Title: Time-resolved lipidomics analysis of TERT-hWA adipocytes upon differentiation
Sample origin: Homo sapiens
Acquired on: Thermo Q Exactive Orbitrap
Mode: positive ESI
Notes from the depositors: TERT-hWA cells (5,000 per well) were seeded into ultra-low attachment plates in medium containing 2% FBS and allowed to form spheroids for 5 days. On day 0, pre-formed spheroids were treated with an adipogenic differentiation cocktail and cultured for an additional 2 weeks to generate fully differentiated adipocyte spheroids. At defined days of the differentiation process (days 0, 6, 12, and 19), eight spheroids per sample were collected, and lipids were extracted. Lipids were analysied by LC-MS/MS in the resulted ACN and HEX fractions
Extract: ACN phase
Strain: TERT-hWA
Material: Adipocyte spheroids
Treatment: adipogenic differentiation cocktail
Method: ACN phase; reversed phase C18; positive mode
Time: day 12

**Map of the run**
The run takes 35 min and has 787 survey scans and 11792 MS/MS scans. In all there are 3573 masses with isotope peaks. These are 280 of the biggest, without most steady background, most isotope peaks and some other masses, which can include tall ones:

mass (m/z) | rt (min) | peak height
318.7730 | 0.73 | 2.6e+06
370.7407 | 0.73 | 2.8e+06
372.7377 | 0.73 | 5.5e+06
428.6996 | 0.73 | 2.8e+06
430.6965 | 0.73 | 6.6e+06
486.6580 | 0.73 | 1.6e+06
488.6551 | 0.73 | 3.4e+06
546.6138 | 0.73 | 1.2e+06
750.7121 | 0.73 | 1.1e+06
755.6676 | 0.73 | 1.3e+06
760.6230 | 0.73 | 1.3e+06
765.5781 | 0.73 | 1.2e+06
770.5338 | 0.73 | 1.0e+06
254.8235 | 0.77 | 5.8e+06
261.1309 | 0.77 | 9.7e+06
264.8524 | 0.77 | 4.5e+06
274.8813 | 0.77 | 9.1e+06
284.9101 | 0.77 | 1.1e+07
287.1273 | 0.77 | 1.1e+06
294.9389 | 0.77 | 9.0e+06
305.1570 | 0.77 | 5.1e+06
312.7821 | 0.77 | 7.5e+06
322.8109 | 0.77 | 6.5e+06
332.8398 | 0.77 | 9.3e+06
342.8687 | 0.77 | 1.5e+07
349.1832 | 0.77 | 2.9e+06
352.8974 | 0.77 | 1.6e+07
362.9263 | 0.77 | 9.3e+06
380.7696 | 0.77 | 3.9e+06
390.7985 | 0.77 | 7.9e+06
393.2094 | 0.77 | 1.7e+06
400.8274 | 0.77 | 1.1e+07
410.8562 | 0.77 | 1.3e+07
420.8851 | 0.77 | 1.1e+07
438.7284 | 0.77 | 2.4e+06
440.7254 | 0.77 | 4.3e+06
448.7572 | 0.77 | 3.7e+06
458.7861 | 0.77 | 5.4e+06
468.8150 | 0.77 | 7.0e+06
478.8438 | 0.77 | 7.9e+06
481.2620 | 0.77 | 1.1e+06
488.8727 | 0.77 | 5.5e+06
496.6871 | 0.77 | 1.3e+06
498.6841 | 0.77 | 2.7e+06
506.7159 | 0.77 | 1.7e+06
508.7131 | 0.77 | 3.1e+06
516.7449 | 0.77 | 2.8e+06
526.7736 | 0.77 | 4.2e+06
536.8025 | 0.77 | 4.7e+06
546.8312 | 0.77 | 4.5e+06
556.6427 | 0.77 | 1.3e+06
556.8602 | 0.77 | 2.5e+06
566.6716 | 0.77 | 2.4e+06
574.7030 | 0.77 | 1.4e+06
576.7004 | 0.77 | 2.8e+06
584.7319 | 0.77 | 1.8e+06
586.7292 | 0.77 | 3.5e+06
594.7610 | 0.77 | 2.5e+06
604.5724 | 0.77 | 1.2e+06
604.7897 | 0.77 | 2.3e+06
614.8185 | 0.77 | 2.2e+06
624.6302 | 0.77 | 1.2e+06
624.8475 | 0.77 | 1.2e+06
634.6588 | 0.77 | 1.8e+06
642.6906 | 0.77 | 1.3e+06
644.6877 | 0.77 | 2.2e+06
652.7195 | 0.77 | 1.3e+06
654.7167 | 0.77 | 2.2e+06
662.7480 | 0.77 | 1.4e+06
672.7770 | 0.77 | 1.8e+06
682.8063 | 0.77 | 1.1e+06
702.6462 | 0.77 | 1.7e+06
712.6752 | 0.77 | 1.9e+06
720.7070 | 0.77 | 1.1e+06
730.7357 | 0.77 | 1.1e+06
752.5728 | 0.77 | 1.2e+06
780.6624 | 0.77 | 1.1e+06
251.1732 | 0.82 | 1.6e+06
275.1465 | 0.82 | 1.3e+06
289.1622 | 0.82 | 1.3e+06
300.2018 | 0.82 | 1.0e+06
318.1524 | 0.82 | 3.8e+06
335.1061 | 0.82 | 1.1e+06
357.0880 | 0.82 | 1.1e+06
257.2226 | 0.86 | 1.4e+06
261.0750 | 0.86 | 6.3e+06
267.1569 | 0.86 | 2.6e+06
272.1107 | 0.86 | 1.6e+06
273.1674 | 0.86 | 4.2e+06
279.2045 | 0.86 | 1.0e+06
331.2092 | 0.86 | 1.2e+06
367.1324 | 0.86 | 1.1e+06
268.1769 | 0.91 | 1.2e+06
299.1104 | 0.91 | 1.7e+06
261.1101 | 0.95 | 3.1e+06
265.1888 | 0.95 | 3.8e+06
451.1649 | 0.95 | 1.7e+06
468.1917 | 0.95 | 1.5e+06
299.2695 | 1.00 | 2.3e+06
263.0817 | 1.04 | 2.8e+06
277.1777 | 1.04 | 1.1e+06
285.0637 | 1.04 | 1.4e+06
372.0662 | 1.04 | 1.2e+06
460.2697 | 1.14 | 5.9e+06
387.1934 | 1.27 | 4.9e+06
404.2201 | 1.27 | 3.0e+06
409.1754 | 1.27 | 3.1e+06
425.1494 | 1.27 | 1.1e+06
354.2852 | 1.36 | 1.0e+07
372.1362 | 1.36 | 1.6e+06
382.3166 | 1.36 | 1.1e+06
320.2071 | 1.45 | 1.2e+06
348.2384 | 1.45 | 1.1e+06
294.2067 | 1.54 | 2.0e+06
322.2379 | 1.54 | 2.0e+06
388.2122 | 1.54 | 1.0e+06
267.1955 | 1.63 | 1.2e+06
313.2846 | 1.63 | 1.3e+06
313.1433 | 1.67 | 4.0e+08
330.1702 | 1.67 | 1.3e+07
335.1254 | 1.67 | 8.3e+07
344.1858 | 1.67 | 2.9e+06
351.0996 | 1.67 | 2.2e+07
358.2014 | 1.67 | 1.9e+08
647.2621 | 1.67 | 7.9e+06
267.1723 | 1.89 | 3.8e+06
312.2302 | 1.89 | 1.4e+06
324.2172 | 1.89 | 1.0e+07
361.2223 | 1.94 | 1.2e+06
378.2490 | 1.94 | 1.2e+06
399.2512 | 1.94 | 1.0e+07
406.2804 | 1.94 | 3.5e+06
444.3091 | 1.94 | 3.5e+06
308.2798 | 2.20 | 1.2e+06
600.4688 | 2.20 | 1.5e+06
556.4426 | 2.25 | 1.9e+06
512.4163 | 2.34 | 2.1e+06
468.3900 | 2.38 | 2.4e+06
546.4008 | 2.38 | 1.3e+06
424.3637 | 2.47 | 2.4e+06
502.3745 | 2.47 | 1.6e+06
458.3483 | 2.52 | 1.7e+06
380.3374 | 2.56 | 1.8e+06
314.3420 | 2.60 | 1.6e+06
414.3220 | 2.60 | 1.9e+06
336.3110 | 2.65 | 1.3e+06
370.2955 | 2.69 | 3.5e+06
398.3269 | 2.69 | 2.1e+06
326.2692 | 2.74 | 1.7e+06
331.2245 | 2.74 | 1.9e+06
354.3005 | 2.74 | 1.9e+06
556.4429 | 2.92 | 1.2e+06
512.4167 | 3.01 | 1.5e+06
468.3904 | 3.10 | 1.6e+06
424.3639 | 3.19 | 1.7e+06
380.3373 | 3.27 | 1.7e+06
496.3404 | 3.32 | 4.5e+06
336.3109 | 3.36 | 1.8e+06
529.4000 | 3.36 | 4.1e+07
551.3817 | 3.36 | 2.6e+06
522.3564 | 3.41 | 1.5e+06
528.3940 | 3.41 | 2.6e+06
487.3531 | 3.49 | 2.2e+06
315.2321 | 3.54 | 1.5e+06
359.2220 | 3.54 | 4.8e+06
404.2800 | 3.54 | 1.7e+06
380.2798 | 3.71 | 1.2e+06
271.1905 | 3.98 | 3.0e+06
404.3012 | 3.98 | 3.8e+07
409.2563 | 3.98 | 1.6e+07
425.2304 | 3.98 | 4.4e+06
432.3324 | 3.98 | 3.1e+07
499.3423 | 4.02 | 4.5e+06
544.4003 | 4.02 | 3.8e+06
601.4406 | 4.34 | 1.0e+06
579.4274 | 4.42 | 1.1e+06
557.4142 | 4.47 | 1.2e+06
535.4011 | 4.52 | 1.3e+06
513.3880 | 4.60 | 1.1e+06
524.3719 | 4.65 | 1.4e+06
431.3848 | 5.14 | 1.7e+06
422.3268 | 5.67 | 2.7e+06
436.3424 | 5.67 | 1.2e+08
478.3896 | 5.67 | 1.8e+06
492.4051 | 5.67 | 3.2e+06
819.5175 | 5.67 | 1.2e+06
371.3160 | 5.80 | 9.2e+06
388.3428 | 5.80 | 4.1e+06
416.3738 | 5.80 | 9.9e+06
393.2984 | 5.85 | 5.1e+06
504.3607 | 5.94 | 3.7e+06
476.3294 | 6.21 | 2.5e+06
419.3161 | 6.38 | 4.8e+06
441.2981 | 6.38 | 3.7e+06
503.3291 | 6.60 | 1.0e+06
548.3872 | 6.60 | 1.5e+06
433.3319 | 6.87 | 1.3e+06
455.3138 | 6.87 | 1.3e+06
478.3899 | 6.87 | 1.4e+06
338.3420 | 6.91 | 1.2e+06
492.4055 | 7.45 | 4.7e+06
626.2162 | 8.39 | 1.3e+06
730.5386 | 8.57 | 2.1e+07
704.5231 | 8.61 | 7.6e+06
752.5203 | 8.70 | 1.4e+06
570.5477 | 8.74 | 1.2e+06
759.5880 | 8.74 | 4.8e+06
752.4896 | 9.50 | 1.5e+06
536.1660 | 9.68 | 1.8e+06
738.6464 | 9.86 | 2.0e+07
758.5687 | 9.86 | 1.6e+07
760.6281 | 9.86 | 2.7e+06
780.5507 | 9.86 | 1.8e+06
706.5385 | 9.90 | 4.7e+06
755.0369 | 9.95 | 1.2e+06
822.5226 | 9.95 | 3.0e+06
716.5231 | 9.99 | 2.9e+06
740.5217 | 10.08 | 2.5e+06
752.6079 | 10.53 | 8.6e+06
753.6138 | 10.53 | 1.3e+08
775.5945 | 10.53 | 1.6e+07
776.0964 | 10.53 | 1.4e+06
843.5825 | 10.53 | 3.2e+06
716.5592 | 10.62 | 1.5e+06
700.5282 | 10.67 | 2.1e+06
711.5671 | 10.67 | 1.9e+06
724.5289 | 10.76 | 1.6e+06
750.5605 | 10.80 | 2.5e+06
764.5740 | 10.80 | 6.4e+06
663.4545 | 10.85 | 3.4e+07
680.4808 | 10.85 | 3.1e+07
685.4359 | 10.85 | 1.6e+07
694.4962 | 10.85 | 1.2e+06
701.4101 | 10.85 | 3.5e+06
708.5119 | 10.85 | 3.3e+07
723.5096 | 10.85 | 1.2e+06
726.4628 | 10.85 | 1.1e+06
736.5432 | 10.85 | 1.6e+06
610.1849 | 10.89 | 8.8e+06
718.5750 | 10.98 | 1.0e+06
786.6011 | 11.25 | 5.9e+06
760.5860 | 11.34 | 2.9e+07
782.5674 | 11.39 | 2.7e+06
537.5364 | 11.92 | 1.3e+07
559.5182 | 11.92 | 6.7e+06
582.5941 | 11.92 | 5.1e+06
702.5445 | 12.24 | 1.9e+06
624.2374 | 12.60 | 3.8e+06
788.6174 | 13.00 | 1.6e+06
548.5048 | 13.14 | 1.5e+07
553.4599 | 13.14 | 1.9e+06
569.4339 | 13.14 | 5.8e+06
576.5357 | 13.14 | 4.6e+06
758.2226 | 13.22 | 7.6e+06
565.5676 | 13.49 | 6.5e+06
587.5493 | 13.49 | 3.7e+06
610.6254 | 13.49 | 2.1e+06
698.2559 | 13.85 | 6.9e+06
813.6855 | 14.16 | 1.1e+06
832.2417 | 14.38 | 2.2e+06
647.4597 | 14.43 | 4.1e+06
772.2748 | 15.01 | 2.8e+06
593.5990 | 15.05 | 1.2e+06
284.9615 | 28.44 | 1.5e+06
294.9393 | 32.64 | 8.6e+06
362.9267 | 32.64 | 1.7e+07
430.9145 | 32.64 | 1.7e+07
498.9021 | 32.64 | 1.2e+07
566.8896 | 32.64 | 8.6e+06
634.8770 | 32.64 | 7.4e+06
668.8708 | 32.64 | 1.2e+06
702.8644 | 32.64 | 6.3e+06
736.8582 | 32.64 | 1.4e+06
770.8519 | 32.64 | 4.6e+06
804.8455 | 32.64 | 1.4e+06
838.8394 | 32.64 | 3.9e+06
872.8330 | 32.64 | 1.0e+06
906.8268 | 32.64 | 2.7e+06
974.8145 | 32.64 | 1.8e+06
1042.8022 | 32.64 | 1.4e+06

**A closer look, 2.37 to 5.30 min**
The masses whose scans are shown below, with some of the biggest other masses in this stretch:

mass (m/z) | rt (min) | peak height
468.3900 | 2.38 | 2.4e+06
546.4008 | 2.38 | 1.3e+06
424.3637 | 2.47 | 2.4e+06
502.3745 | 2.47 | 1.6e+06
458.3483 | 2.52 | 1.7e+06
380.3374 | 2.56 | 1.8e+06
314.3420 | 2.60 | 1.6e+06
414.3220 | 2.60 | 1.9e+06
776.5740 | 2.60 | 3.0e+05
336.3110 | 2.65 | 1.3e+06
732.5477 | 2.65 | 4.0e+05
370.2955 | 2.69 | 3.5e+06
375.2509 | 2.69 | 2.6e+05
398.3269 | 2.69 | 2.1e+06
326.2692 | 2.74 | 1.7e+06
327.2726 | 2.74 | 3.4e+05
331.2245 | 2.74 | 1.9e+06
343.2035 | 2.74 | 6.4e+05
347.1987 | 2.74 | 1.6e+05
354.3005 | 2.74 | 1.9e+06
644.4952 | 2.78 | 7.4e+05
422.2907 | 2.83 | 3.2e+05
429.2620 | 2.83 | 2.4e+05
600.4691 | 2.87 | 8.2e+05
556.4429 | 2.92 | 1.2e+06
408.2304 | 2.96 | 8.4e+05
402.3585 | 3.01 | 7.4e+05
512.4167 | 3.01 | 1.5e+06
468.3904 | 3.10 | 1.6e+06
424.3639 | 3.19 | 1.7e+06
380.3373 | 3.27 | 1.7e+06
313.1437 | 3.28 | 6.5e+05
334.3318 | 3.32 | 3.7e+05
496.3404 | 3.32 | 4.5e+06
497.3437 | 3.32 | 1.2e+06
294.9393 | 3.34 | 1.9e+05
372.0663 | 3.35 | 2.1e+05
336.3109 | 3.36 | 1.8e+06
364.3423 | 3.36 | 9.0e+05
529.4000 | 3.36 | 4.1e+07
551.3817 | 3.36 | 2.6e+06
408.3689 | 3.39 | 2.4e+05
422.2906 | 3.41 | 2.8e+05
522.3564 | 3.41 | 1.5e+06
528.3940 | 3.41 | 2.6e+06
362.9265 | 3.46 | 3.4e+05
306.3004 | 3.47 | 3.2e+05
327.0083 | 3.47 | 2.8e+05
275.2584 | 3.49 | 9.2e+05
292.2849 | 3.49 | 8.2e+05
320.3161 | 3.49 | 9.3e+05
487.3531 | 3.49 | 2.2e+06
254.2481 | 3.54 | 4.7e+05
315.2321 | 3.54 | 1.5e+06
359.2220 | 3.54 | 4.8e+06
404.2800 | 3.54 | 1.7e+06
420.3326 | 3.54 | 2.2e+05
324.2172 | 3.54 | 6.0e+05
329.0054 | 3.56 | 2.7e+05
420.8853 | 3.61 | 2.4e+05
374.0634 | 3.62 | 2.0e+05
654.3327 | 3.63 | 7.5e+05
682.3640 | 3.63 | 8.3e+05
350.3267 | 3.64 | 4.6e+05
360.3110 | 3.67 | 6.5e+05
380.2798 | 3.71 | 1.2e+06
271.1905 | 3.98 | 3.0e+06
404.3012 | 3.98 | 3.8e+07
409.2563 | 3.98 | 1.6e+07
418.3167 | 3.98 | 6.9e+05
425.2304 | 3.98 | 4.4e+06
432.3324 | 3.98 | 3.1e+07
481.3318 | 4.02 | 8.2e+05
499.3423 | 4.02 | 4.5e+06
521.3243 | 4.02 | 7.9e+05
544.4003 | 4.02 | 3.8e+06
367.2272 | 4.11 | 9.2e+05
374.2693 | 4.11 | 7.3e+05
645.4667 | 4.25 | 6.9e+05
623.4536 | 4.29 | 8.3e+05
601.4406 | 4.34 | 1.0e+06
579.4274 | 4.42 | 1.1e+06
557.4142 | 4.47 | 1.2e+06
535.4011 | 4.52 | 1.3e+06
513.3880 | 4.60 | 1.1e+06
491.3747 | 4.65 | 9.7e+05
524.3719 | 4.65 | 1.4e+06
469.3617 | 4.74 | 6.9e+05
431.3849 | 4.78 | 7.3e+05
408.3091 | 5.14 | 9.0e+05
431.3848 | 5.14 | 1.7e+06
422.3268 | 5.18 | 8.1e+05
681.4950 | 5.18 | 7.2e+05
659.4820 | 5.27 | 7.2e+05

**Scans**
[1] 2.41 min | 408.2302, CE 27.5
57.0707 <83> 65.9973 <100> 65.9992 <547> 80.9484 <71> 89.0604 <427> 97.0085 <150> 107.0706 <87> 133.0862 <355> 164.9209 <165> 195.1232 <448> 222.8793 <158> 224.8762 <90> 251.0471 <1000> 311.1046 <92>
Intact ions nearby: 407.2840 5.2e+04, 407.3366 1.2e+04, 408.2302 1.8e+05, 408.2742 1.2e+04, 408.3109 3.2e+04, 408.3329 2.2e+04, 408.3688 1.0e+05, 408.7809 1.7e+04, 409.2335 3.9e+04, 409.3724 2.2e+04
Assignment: By mass alone: 133.0862 C6H13O3+, 107.0706 C4H11O3+, 89.0604 C4H9O2+. Possible markers: 133.0862 (polyethylene glycol unit), 89.0604 (polyethylene glycol unit). No confident formula. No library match. The spectrum may be mixed.

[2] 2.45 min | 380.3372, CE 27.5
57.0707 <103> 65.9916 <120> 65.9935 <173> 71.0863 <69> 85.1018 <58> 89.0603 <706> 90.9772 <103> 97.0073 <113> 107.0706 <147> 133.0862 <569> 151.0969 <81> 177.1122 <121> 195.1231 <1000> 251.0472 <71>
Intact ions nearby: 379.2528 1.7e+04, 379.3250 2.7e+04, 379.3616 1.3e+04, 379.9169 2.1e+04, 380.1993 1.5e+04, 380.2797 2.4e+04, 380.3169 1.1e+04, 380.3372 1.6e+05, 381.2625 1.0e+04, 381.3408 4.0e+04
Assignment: Tentatively 3,6,9,12-Tetraoxatetracosan-1-ol, CCCCCCCCCCCCOCCOCCOCCOCCO or a related isomer (C20H42O5, [M+NH4]+). Estimated probability 0.67. Likely class: Organooxygen compounds.
Peak assignments: 57.0707 C4H9+ | 71.0863 C5H11+ | 85.1018 C6H13+ | 107.0706 C4H11O3+ | 151.0969 C6H15O4+ | 195.1231 C8H19O5+

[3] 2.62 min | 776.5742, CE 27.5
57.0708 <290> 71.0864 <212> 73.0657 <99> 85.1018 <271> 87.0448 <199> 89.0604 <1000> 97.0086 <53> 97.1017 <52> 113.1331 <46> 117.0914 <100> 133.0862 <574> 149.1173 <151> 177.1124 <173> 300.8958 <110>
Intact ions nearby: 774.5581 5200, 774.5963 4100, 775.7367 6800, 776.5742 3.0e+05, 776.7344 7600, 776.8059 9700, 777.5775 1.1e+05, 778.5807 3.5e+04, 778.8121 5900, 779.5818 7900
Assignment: Likely formula C38H78O14 ([M+NH4]+, ion C38H82NO14+). Estimated probability 0.91.
Candidates for C38H78O14 [M+NH4]+, with the chance of each: CCCCCCCCCCCCOCCOCCOCCOCCOCCOCCOCCOCCOCCOCCOCCOCCOCCO 47% | other 53%
Peak assignments: 57.0708 C4H9+ | 71.0864 C5H11+ | 73.0657 C4H9O+ | 85.1018 C6H13+ | 87.0448 C4H7O2+ | 89.0604 C4H9O2+ | 97.1017 C7H13+ | 113.1331 C8H17+ | 117.0914 C6H13O2+ | 133.0862 C6H13O3+ | 149.1173 C7H17O3+ | 177.1124 C8H17O4+

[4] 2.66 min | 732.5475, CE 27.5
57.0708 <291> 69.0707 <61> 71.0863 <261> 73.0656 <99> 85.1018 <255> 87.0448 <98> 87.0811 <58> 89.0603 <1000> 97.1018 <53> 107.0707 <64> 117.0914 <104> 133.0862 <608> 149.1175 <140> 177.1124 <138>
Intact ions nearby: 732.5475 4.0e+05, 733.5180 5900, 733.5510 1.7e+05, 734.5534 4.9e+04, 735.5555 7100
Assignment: Likely formula C36H74O13 ([M+NH4]+, ion C36H78NO13+). Estimated probability 0.95. Likely class: Organooxygen compounds.
Candidates for C36H74O13 [M+NH4]+, with the chance of each: CCCCCCCCCCCCOCCOCCOCCOCCOCCOCCOCCOCCOCCOCCOCCOCCO 45% | other 55%
Peak assignments: 57.0708 C4H9+ | 69.0707 C5H9+ | 71.0863 C5H11+ | 73.0656 C4H9O+ | 85.1018 C6H13+ | 87.0448 C4H7O2+ | 87.0811 C5H11O+ | 89.0603 C4H9O2+ | 97.1018 C7H13+ | 107.0707 C4H11O3+ | 117.0914 C6H13O2+ | 133.0862 C6H13O3+ | 149.1175 C7H17O3+ | 177.1124 C8H17O4+

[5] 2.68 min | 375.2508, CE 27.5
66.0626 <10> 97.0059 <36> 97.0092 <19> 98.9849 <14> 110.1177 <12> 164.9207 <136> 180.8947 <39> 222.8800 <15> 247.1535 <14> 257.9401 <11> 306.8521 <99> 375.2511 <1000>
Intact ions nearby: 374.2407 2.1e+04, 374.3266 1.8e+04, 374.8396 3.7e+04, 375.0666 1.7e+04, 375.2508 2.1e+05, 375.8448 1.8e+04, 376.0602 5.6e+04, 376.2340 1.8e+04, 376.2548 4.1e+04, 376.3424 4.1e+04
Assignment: Composition C21H36NaO4+; not identified further. Another ion of the same compound would help confirm this.

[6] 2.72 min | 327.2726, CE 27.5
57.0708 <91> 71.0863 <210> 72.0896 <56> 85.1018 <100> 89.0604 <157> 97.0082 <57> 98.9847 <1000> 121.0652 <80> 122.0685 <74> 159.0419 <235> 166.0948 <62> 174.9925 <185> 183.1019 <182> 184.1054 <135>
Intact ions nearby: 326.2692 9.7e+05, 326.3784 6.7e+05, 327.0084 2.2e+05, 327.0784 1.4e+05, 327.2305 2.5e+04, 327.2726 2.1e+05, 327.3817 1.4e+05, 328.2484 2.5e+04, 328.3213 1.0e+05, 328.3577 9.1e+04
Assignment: Composition C19H36NO3+; not identified further. What was isolated is the M+1 isotope of that ion. The spectrum may be mixed.

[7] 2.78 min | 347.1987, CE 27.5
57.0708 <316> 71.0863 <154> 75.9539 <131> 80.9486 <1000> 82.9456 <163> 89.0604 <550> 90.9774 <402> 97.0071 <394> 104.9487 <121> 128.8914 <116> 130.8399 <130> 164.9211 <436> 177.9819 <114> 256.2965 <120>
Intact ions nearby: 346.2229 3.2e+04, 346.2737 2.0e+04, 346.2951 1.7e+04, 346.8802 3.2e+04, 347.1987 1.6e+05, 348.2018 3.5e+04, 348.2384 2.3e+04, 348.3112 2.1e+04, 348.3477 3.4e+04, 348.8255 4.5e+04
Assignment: Composition C19H32KO3+; not identified further. Another ion of the same compound would help confirm this. Some main peaks are unassigned, so the spectrum may be mixed.

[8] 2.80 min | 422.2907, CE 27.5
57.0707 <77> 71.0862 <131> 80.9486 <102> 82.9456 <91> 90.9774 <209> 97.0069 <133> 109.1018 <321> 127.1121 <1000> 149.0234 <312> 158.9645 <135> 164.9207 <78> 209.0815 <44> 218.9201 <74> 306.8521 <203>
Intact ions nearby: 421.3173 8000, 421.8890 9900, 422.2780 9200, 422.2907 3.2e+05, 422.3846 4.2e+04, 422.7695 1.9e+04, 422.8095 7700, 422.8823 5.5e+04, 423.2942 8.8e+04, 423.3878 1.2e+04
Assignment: Formula candidates: C24H40NO5+, score 0.75. If C24H40NO5+: assigned ions: 209.0815 C11H13O4+, 149.0234 C8H5O3+, 127.1121 C8H15O+, 109.1018 C8H13+, 71.0862 C5H11+, 57.0707 C4H9+. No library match.

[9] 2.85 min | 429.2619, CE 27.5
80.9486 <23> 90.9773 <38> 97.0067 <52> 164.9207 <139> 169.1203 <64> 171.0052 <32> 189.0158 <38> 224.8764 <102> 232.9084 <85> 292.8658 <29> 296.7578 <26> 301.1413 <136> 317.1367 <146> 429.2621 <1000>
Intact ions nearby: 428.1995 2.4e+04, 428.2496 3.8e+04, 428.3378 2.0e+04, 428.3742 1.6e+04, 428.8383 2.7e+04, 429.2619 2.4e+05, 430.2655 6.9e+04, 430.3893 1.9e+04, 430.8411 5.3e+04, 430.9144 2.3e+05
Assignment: Ion formula probably C21H42KO6+. Another ion of the same compound would help confirm this.

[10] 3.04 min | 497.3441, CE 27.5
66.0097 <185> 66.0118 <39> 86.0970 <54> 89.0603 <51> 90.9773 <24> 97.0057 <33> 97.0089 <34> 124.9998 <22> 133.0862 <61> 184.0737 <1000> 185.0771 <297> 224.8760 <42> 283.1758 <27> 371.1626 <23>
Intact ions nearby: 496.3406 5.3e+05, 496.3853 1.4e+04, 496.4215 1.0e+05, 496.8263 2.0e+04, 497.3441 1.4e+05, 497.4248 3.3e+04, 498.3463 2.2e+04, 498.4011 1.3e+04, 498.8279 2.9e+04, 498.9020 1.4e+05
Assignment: Composition C24H51NO7P+; not identified further. What was isolated is the M+1 isotope of that ion. Estimated probability 0.98.

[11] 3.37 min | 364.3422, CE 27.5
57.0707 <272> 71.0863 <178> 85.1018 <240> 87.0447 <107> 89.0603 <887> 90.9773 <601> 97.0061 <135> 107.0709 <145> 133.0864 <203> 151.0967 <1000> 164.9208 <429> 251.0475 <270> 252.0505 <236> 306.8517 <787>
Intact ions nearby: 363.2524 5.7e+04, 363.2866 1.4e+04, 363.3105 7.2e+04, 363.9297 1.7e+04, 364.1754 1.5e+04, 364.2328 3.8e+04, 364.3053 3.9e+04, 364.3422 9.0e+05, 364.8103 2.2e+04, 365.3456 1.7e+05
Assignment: Tentatively 2-[2-(2-tetradecoxyethoxy)ethoxy]ethanol, CCCCCCCCCCCCCCOCCOCCOCCO or a related isomer (C20H42O4, [M+NH4]+). Estimated probability 0.59.
Peak assignments: 57.0707 C4H9+ | 71.0863 C5H11+ | 85.1018 C6H13+ | 87.0447 C4H7O2+ | 107.0709 C4H11O3+ | 151.0967 C6H15O4+

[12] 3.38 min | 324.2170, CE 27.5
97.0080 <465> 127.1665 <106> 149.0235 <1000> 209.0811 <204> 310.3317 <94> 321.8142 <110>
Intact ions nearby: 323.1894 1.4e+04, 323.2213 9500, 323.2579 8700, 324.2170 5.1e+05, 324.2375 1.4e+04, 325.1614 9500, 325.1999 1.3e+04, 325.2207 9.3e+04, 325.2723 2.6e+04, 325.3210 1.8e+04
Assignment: Likely formula C18H26O4 ([M+NH4]+, ion C18H30NO4+). A better scan would help confirm this. Estimated probability 0.88.
Peak assignments: 149.0235 C8H5O3+ | 209.0811 C11H13O4+

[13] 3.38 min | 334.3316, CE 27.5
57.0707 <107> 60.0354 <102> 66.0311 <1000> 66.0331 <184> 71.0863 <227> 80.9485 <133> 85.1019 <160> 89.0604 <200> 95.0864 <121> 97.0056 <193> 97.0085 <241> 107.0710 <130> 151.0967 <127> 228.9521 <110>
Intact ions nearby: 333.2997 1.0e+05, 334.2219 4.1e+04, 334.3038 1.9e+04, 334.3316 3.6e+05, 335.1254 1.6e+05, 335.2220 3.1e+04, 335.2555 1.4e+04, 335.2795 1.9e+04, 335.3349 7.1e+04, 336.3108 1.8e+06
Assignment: By mass alone: 107.0710 C4H11O3+, 89.0604 C4H9O2+. Possible markers: 89.0604 (polyethylene glycol unit). No confident formula. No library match.

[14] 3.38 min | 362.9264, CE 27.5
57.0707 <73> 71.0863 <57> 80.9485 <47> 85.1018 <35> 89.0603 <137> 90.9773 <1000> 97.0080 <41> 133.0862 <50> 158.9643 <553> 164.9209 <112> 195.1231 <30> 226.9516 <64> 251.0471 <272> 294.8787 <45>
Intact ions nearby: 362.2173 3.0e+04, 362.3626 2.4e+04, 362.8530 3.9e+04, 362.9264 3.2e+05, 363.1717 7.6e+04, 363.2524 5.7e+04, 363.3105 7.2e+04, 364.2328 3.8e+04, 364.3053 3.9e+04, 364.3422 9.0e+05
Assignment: Likely salt cluster ion. Estimated probability 0.94.

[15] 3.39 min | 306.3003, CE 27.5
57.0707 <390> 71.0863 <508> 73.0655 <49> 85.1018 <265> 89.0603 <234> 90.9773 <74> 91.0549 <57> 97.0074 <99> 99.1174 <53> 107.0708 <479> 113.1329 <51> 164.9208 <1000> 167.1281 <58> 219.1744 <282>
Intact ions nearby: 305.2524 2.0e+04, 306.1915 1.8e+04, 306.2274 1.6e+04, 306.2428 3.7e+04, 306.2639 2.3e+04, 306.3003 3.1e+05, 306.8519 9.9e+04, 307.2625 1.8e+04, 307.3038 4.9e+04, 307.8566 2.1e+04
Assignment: Likely formula C17H36O3 ([M+NH4]+, ion C17H40NO3+). Estimated probability 0.82.
Candidates for C17H36O3 [M+NH4]+, with the chance of each: 2-(2-tridecoxyethoxy)ethanol, CCCCCCCCCCCCCOCCOCCO 22% | 2-[2-(11-methyldodecoxy)ethoxy]ethanol, CC(C)CCCCCCCCCCOCCOCCO 4% | other 74%
Peak assignments: 57.0707 C4H9+ | 71.0863 C5H11+ | 73.0655 C4H9O+ | 85.1018 C6H13+ | 99.1174 C7H15+ | 107.0708 C4H11O3+ | 113.1329 C8H17+

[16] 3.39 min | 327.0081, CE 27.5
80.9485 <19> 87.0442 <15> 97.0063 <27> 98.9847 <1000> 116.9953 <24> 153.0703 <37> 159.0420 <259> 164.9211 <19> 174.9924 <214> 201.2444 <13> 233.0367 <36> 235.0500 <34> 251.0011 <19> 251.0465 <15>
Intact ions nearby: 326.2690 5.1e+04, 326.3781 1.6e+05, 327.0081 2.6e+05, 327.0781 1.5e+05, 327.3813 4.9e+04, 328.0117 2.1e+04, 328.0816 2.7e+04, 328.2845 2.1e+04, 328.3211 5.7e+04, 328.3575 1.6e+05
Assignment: Ion formula probably C9H19Cl3O4P+.

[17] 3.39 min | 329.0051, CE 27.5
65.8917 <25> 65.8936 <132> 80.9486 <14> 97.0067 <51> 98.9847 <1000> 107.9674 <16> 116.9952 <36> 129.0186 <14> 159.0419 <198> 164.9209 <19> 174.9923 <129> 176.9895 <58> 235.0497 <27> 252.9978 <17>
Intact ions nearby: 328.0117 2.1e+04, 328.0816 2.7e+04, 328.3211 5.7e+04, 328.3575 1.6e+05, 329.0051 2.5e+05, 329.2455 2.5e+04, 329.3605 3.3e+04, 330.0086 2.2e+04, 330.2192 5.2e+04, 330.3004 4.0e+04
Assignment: Ion formula probably C9H19Cl3O4P+. What was isolated is the M+2 isotope of that ion.

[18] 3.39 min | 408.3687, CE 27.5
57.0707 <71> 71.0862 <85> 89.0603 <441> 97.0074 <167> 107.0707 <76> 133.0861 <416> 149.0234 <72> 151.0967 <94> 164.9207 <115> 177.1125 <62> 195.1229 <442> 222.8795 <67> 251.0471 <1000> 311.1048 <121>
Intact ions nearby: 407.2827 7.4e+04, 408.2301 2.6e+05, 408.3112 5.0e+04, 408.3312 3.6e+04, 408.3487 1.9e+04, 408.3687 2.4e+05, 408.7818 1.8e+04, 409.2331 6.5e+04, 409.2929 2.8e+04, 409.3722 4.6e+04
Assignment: Ion formula probably C22H50NO5+. Some main peaks are unassigned, so the spectrum may be mixed. The spectrum may be mixed.

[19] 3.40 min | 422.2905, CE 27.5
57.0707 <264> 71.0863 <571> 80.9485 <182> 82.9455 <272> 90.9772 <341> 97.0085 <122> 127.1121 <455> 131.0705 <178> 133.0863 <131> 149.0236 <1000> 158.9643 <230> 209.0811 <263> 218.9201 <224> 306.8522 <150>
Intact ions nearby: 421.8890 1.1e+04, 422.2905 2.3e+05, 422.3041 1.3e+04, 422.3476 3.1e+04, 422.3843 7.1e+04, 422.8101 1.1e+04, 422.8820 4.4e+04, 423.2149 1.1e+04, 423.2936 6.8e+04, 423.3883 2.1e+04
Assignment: Ion formula probably C24H40NO5+. Estimated probability 0.60.
Peak assignments: 57.0707 C4H9+ | 71.0863 C5H11+ | 127.1121 C8H15O+ | 131.0705 C6H11O3+ | 149.0236 C8H5O3+ | 209.0811 C11H13O4+

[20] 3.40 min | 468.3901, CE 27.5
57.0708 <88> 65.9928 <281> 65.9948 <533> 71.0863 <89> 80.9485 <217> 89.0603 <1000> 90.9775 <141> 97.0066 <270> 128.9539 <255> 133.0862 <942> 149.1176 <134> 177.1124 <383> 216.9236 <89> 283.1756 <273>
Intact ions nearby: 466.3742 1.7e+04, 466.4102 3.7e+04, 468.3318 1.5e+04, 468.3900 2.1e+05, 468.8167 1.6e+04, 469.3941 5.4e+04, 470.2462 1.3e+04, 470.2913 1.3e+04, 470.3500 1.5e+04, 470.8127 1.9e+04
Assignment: Likely formula C24H50O7 ([M+NH4]+, ion C24H54NO7+). Estimated probability 0.71. Likely class: Organooxygen compounds.
Candidates for C24H50O7 [M+NH4]+, with the chance of each: Hexaethylene glycol monododecyl ether, CCCCCCCCCCCCOCCOCCOCCOCCOCCOCCO 14% | CCCCCCCCCCC(C)OCCOCCOCCOCCOCCOCCO (in silico) 10% | CC(C)CC(C)CC(CC(C)C)OCCOCCOCCOCCOCCOCCO 5% | other 71%
Peak assignments: 57.0708 C4H9+ | 71.0863 C5H11+ | 149.1176 C7H17O3+ | 283.1756 C12H27O7+

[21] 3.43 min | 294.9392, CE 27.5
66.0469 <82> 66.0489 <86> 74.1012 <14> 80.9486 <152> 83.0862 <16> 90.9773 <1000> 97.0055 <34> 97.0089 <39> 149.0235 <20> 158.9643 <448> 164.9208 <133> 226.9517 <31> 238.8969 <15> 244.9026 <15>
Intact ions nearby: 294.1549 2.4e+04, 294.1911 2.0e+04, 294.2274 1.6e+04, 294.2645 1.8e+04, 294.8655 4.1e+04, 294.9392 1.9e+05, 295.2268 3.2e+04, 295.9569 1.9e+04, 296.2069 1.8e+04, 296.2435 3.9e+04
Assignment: Likely salt cluster ion. Estimated probability 0.80.

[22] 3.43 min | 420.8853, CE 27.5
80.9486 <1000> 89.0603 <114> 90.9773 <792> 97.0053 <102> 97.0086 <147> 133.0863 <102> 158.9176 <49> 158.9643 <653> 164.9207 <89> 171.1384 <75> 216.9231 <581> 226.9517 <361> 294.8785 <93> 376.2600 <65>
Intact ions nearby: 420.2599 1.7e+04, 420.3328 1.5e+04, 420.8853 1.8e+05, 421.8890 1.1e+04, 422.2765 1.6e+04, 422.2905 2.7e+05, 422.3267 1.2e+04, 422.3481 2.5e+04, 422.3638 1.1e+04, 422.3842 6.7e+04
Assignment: Likely inorganic or metal-containing ion. Estimated probability 0.80.

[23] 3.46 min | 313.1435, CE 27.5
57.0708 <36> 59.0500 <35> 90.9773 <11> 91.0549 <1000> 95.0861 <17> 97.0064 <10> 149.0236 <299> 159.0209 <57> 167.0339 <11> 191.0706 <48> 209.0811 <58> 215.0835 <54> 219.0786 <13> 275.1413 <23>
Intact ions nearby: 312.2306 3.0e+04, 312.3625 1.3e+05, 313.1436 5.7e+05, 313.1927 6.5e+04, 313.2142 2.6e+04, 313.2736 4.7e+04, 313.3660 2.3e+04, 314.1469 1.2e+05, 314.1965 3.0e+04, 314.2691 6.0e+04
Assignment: Likely Benzyl butyl phthalate, CCCCOC(=O)c1ccccc1C(=O)OCc1ccccc1 or a close isomer (C19H20O4, [M+H]+). Estimated probability 0.83. Likely class: Benzene and substituted derivatives.
Peak assignments: 91.0549 C7H7+ | 149.0236 C8H5O3+ | 191.0706 C11H11O3+ | 209.0811 C11H13O4+

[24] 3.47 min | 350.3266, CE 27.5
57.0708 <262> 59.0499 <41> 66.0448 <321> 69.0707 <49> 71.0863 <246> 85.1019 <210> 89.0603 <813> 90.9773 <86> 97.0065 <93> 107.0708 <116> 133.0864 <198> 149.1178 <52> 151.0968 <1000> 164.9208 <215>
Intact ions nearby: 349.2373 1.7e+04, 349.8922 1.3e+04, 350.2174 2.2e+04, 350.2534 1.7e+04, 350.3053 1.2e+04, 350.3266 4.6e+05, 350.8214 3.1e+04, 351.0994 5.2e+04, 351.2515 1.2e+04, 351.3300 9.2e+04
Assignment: Tentatively 2-[2-(2-tridecoxyethoxy)ethoxy]ethanol, CCCCCCCCCCCCCOCCOCCOCCO or a related isomer (C19H40O4, [M+NH4]+). Estimated probability 0.55. Likely class: Organooxygen compounds.
Peak assignments: 57.0708 C4H9+ | 59.0499 C3H7O+ | 69.0707 C5H9+ | 71.0863 C5H11+ | 85.1019 C6H13+ | 107.0708 C4H11O3+ | 149.1178 C7H17O3+ | 151.0968 C6H15O4+

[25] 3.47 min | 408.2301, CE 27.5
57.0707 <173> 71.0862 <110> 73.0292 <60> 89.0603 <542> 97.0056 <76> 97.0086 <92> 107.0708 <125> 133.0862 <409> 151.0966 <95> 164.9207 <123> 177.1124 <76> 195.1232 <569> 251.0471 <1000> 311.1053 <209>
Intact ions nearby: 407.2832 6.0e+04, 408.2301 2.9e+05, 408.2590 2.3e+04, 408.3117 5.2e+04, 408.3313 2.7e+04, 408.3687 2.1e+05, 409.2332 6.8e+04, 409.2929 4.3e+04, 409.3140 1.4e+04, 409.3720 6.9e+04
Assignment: By mass alone: 151.0966 C6H15O4+, 133.0862 C6H13O3+, 107.0708 C4H11O3+, 89.0603 C4H9O2+. Possible markers: 133.0862 (polyethylene glycol unit), 89.0603 (polyethylene glycol unit). No confident formula. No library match. The spectrum may be mixed.

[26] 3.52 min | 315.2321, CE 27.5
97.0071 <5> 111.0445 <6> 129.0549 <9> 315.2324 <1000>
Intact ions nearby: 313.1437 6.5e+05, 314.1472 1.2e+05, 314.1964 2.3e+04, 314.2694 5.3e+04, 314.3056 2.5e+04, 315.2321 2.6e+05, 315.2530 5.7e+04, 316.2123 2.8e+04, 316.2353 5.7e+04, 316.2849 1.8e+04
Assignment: Composition C21H31O2+; not identified further. A better scan would help confirm this.

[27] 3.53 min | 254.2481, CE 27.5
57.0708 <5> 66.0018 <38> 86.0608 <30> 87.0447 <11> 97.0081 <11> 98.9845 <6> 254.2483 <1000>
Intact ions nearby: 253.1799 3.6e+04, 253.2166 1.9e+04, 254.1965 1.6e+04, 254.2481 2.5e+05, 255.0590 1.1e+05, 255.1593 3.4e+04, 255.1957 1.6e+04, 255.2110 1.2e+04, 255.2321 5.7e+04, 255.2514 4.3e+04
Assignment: Ion formula probably C16H32NO+.

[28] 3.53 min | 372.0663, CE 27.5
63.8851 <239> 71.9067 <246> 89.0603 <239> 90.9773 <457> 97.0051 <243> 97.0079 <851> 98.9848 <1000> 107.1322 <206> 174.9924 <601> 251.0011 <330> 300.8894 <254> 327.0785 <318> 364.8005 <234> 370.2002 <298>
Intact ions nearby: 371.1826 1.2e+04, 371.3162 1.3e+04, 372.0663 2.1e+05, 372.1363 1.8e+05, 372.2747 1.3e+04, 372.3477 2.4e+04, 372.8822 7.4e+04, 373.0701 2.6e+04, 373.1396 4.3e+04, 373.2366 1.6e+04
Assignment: Likely inorganic or metal-containing ion. A better scan would help confirm this. Estimated probability 0.78. The spectrum may be mixed.

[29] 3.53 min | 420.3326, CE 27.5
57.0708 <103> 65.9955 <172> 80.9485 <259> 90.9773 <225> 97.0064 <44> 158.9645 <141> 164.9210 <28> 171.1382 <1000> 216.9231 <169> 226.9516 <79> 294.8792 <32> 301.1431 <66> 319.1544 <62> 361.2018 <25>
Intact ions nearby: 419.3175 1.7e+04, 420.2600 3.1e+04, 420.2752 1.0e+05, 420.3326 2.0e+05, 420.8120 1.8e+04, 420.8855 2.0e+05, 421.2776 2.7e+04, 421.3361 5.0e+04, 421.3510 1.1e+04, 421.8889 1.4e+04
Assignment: [M+NH4]+ of C22H42O6; best candidate, uncertain: Triethylene glycol bis(2-ethylhexanoate), CCCCC(CC)C(=O)OCCOCCOCCOC(=O)C(CC)CCCC. Estimated probability 0.57.
Candidates for C22H42O6 [M+NH4]+, with the chance of each: Triethylene glycol bis(2-ethylhexanoate), CCCCC(CC)C(=O)OCCOCCOCCOC(=O)C(CC)CCCC 57% | CCCC(CCC)C(=O)OCCOCCOCCOC(=O)C(CCC)CCC (in silico) 4% | other 39%
Peak assignments: 57.0708 C4H9+ | 171.1382 C10H19O2+

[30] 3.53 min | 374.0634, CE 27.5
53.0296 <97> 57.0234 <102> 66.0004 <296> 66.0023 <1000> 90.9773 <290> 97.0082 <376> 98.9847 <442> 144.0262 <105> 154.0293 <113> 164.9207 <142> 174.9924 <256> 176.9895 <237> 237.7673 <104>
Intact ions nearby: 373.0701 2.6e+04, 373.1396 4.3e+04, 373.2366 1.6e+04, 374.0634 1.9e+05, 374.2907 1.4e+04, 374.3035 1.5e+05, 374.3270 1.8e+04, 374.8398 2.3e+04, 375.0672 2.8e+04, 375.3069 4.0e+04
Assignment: Likely inorganic or metal-containing ion. A better scan would help confirm this. Estimated probability 0.78. The spectrum may be mixed.

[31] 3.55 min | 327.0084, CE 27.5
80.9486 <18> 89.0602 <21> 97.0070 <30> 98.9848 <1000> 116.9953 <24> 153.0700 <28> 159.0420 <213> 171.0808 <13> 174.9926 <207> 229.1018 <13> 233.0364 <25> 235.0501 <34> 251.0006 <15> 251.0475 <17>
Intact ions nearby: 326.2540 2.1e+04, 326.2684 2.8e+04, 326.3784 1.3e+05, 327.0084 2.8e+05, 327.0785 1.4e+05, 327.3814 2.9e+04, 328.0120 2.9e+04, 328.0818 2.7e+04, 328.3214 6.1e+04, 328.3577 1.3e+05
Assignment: Ion formula probably C9H19Cl3O4P+.

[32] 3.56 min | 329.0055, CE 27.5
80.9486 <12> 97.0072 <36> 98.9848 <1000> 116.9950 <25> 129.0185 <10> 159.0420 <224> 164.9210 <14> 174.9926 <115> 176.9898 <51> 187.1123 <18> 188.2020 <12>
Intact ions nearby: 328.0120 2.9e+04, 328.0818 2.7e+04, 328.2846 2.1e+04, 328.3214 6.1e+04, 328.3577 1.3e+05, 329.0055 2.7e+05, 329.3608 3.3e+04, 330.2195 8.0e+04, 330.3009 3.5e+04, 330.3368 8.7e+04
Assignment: Ion formula probably C9H19Cl3O4P+. What was isolated is the M+2 isotope of that ion.

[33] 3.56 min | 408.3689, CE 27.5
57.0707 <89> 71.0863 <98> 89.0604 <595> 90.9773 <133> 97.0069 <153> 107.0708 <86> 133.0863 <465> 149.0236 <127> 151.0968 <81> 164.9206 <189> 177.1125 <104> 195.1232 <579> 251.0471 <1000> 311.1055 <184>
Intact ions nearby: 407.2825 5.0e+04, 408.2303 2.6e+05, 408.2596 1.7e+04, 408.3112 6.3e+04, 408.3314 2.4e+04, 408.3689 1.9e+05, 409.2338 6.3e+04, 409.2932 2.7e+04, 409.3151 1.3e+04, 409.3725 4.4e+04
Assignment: Ion formula probably C22H50NO5+. The spectrum may be mixed.

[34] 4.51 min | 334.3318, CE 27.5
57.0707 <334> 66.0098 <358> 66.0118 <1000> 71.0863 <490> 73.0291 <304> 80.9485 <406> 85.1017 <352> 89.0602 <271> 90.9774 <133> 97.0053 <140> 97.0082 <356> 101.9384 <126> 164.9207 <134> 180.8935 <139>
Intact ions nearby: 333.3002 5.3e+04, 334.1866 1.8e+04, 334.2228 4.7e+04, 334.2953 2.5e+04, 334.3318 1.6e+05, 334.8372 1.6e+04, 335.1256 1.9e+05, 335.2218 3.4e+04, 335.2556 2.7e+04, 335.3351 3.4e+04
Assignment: Ion formula probably C19H44NO3+. A better scan would help confirm this. Some main peaks are unassigned, so the spectrum may be mixed.

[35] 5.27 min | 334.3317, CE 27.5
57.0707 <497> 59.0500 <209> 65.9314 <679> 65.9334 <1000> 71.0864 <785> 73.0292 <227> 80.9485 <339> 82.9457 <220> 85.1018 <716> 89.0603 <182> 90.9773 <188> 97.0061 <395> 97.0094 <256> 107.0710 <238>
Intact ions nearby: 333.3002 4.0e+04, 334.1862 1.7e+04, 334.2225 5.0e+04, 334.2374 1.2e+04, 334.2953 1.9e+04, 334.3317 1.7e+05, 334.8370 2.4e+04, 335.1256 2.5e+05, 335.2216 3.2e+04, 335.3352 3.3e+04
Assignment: Composition C19H44NO3+; not identified further. Another ion of the same compound would help confirm this. Some main peaks are unassigned, so the spectrum may be mixed.

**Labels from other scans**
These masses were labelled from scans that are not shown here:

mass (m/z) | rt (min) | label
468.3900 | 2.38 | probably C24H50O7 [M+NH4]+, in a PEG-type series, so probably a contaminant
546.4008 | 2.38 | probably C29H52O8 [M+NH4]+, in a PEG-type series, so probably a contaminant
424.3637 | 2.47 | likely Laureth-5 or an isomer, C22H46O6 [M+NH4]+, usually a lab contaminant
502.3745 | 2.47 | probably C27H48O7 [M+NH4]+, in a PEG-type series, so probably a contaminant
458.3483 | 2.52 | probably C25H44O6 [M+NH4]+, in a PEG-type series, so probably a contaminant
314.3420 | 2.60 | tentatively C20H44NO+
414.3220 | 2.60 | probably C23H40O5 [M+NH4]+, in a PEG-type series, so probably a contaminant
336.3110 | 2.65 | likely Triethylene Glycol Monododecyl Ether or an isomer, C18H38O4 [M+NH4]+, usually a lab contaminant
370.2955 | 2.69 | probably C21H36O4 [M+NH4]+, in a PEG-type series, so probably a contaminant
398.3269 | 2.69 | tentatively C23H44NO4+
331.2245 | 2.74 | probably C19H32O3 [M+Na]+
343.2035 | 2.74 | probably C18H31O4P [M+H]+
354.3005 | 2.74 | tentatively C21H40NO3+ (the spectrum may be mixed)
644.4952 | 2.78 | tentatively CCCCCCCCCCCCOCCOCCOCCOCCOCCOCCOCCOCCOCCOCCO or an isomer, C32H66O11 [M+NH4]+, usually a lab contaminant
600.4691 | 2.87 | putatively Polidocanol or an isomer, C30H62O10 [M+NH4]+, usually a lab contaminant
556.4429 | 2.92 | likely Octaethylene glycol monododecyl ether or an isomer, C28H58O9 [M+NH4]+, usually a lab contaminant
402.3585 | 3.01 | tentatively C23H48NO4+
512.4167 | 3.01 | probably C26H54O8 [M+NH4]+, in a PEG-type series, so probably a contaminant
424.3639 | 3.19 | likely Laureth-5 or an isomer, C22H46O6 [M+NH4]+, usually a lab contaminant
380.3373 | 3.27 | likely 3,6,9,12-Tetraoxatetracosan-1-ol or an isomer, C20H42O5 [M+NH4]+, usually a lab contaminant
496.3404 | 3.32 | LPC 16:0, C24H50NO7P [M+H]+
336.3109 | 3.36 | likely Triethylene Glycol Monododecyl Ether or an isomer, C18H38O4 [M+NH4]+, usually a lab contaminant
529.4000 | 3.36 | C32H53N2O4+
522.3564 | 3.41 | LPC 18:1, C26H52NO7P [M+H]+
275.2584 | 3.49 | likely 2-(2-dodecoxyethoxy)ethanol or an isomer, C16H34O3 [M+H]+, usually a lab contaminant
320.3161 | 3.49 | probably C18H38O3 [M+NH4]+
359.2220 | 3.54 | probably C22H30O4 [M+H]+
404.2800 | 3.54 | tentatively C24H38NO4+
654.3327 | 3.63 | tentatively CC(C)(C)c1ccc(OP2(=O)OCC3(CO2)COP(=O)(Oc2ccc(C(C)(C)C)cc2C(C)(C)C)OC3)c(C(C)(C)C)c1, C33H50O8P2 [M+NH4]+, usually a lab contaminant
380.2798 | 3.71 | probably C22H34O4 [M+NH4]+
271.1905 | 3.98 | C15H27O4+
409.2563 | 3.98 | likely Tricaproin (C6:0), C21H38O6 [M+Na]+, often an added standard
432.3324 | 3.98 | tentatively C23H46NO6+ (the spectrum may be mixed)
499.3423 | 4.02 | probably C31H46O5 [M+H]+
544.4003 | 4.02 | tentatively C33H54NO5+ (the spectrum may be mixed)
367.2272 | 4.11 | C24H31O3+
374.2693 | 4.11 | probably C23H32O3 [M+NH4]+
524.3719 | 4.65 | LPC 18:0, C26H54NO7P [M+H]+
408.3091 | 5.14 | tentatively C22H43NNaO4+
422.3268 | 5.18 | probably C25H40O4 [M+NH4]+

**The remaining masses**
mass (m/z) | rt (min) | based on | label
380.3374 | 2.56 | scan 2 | tentatively 3,6,9,12-Tetraoxatetracosan-1-ol or an isomer, C20H42O5 [M+NH4]+, usually a lab contaminant
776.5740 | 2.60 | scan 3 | probably C38H78O14 [M+NH4]+, in a PEG-type series, so probably a contaminant
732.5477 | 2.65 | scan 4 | probably C36H74O13 [M+NH4]+, in a PEG-type series, so probably a contaminant
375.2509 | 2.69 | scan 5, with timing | probably [M+Na]+ of the molecule that gives 370.2955 (C21H36O4), in a PEG-type series, so probably a contaminant
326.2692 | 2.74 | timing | probably [M+NH4]+ of the molecule that gives 331.2245 (C19H32O3)
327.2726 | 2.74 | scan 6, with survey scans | probably an isotope peak of 326.2692
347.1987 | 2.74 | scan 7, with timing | probably [M+K]+ of the molecule that gives 331.2245 (C19H32O3)
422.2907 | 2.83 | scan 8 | unassigned
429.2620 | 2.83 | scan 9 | tentatively C21H42KO6+
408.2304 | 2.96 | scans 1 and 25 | unassigned
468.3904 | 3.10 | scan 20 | probably C24H50O7 [M+NH4]+, in a PEG-type series, so probably a contaminant
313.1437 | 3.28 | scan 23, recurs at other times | likely Benzyl butyl phthalate or an isomer, C19H20O4 [M+H]+, usually a lab contaminant (perhaps background, or a peak's tail)
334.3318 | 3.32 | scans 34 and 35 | tentatively C19H44NO3+ (the spectrum may be mixed)
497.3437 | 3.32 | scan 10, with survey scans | probably an isotope peak of 496.3404
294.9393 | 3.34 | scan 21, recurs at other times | probably a salt cluster ion (perhaps background, or a peak's tail)
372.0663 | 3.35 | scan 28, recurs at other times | probably an inorganic or metal-containing ion (perhaps background, or a peak's tail)
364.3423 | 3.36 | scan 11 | tentatively 2-[2-(2-tetradecoxyethoxy)ethoxy]ethanol or an isomer, C20H42O4 [M+NH4]+, usually a lab contaminant
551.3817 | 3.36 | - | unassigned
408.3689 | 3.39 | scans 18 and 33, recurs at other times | tentatively C22H50NO5+ (the spectrum may be mixed) (perhaps background, or a peak's tail)
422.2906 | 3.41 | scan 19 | tentatively C24H40NO5+
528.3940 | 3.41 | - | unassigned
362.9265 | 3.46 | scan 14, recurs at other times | probably a salt cluster ion (perhaps background, or a peak's tail)
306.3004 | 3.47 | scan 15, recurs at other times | probably C17H36O3 [M+NH4]+ (perhaps background, or a peak's tail)
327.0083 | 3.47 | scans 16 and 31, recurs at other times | tentatively C9H19Cl3O4P+ (perhaps background, or a peak's tail)
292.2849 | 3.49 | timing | probably [M+NH4]+ of the molecule that gives 275.2584 (likely 2-(2-dodecoxyethoxy)ethanol or an isomer), usually a lab contaminant
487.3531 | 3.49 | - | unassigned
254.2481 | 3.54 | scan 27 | tentatively C16H32NO+
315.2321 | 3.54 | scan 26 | probably C21H31O2+
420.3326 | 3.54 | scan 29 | tentatively Triethylene glycol bis(2-ethylhexanoate), C22H42O6 [M+NH4]+, usually a lab contaminant
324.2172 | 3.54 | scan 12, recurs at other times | probably C18H26O4 [M+NH4]+ (perhaps background, or a peak's tail)
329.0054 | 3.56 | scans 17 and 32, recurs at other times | perhaps an isotope peak of C9H19Cl3O4P+ (perhaps background, or a peak's tail)
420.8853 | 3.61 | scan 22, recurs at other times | probably an inorganic or metal-containing ion (perhaps background, or a peak's tail)
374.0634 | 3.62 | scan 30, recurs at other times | probably an inorganic or metal-containing ion (perhaps background, or a peak's tail)
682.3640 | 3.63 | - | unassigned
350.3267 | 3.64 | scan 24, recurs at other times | tentatively 2-[2-(2-tridecoxyethoxy)ethoxy]ethanol or an isomer, C19H40O4 [M+NH4]+, usually a lab contaminant (perhaps background, or a peak's tail)
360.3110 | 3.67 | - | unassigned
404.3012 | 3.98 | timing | probably [M+NH4]+ of the molecule that gives 409.2563 (likely Tricaproin (C6:0)), often an added standard
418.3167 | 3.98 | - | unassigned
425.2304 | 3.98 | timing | probably [M+K]+ of the molecule that gives 409.2563 (likely Tricaproin (C6:0)), often an added standard
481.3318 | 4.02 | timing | probably [M+H-H2O]+ of the molecule that gives 499.3423 (C31H46O5)
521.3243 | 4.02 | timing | probably [M+Na]+ of the molecule that gives 499.3423 (C31H46O5)
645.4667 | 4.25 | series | probably an ethoxylated polymer, in a series with steps of C2H4O
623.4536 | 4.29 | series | probably an ethoxylated polymer, in a series with steps of C2H4O
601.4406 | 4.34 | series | probably an ethoxylated polymer, in a series with steps of C2H4O
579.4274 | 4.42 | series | probably an ethoxylated polymer, in a series with steps of C2H4O
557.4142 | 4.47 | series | probably an ethoxylated polymer, in a series with steps of C2H4O
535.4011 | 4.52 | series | probably an ethoxylated polymer, in a series with steps of C2H4O
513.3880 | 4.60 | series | probably an ethoxylated polymer, in a series with steps of C2H4O
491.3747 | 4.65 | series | probably an ethoxylated polymer, in a series with steps of C2H4O
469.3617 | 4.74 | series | probably an ethoxylated polymer, in a series with steps of C2H4O
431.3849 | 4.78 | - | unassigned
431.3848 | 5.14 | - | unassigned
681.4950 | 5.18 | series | probably an ethoxylated polymer, in a series with steps of C2H4O
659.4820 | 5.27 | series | probably an ethoxylated polymer, in a series with steps of C2H4O

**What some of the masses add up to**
- At 2.69 min, 2 masses probably come from one molecule, C21H36O4, in a PEG-type series, so probably a contaminant: 370.2955 [M+NH4]+ and 375.2509 [M+Na]+.
- At 2.74 min, 3 masses probably come from one molecule, C19H32O3: 331.2245 [M+Na]+, 326.2692 [M+NH4]+ and 347.1987 [M+K]+.
- At 3.49 min, 2 masses probably come from one molecule, likely 2-(2-dodecoxyethoxy)ethanol or an isomer (C16H34O3), usually a lab contaminant: 275.2584 [M+H]+ and 292.2849 [M+NH4]+.
- At 3.98 min, 3 masses probably come from one molecule, likely Tricaproin (C6:0) (C21H38O6), often an added standard: 409.2563 [M+Na]+, 404.3012 [M+NH4]+ and 425.2304 [M+K]+.
- At 4.02 min, 3 masses probably come from one molecule, C31H46O5: 499.3423 [M+H]+, 521.3243 [M+Na]+ and 481.3318 [M+H-H2O]+.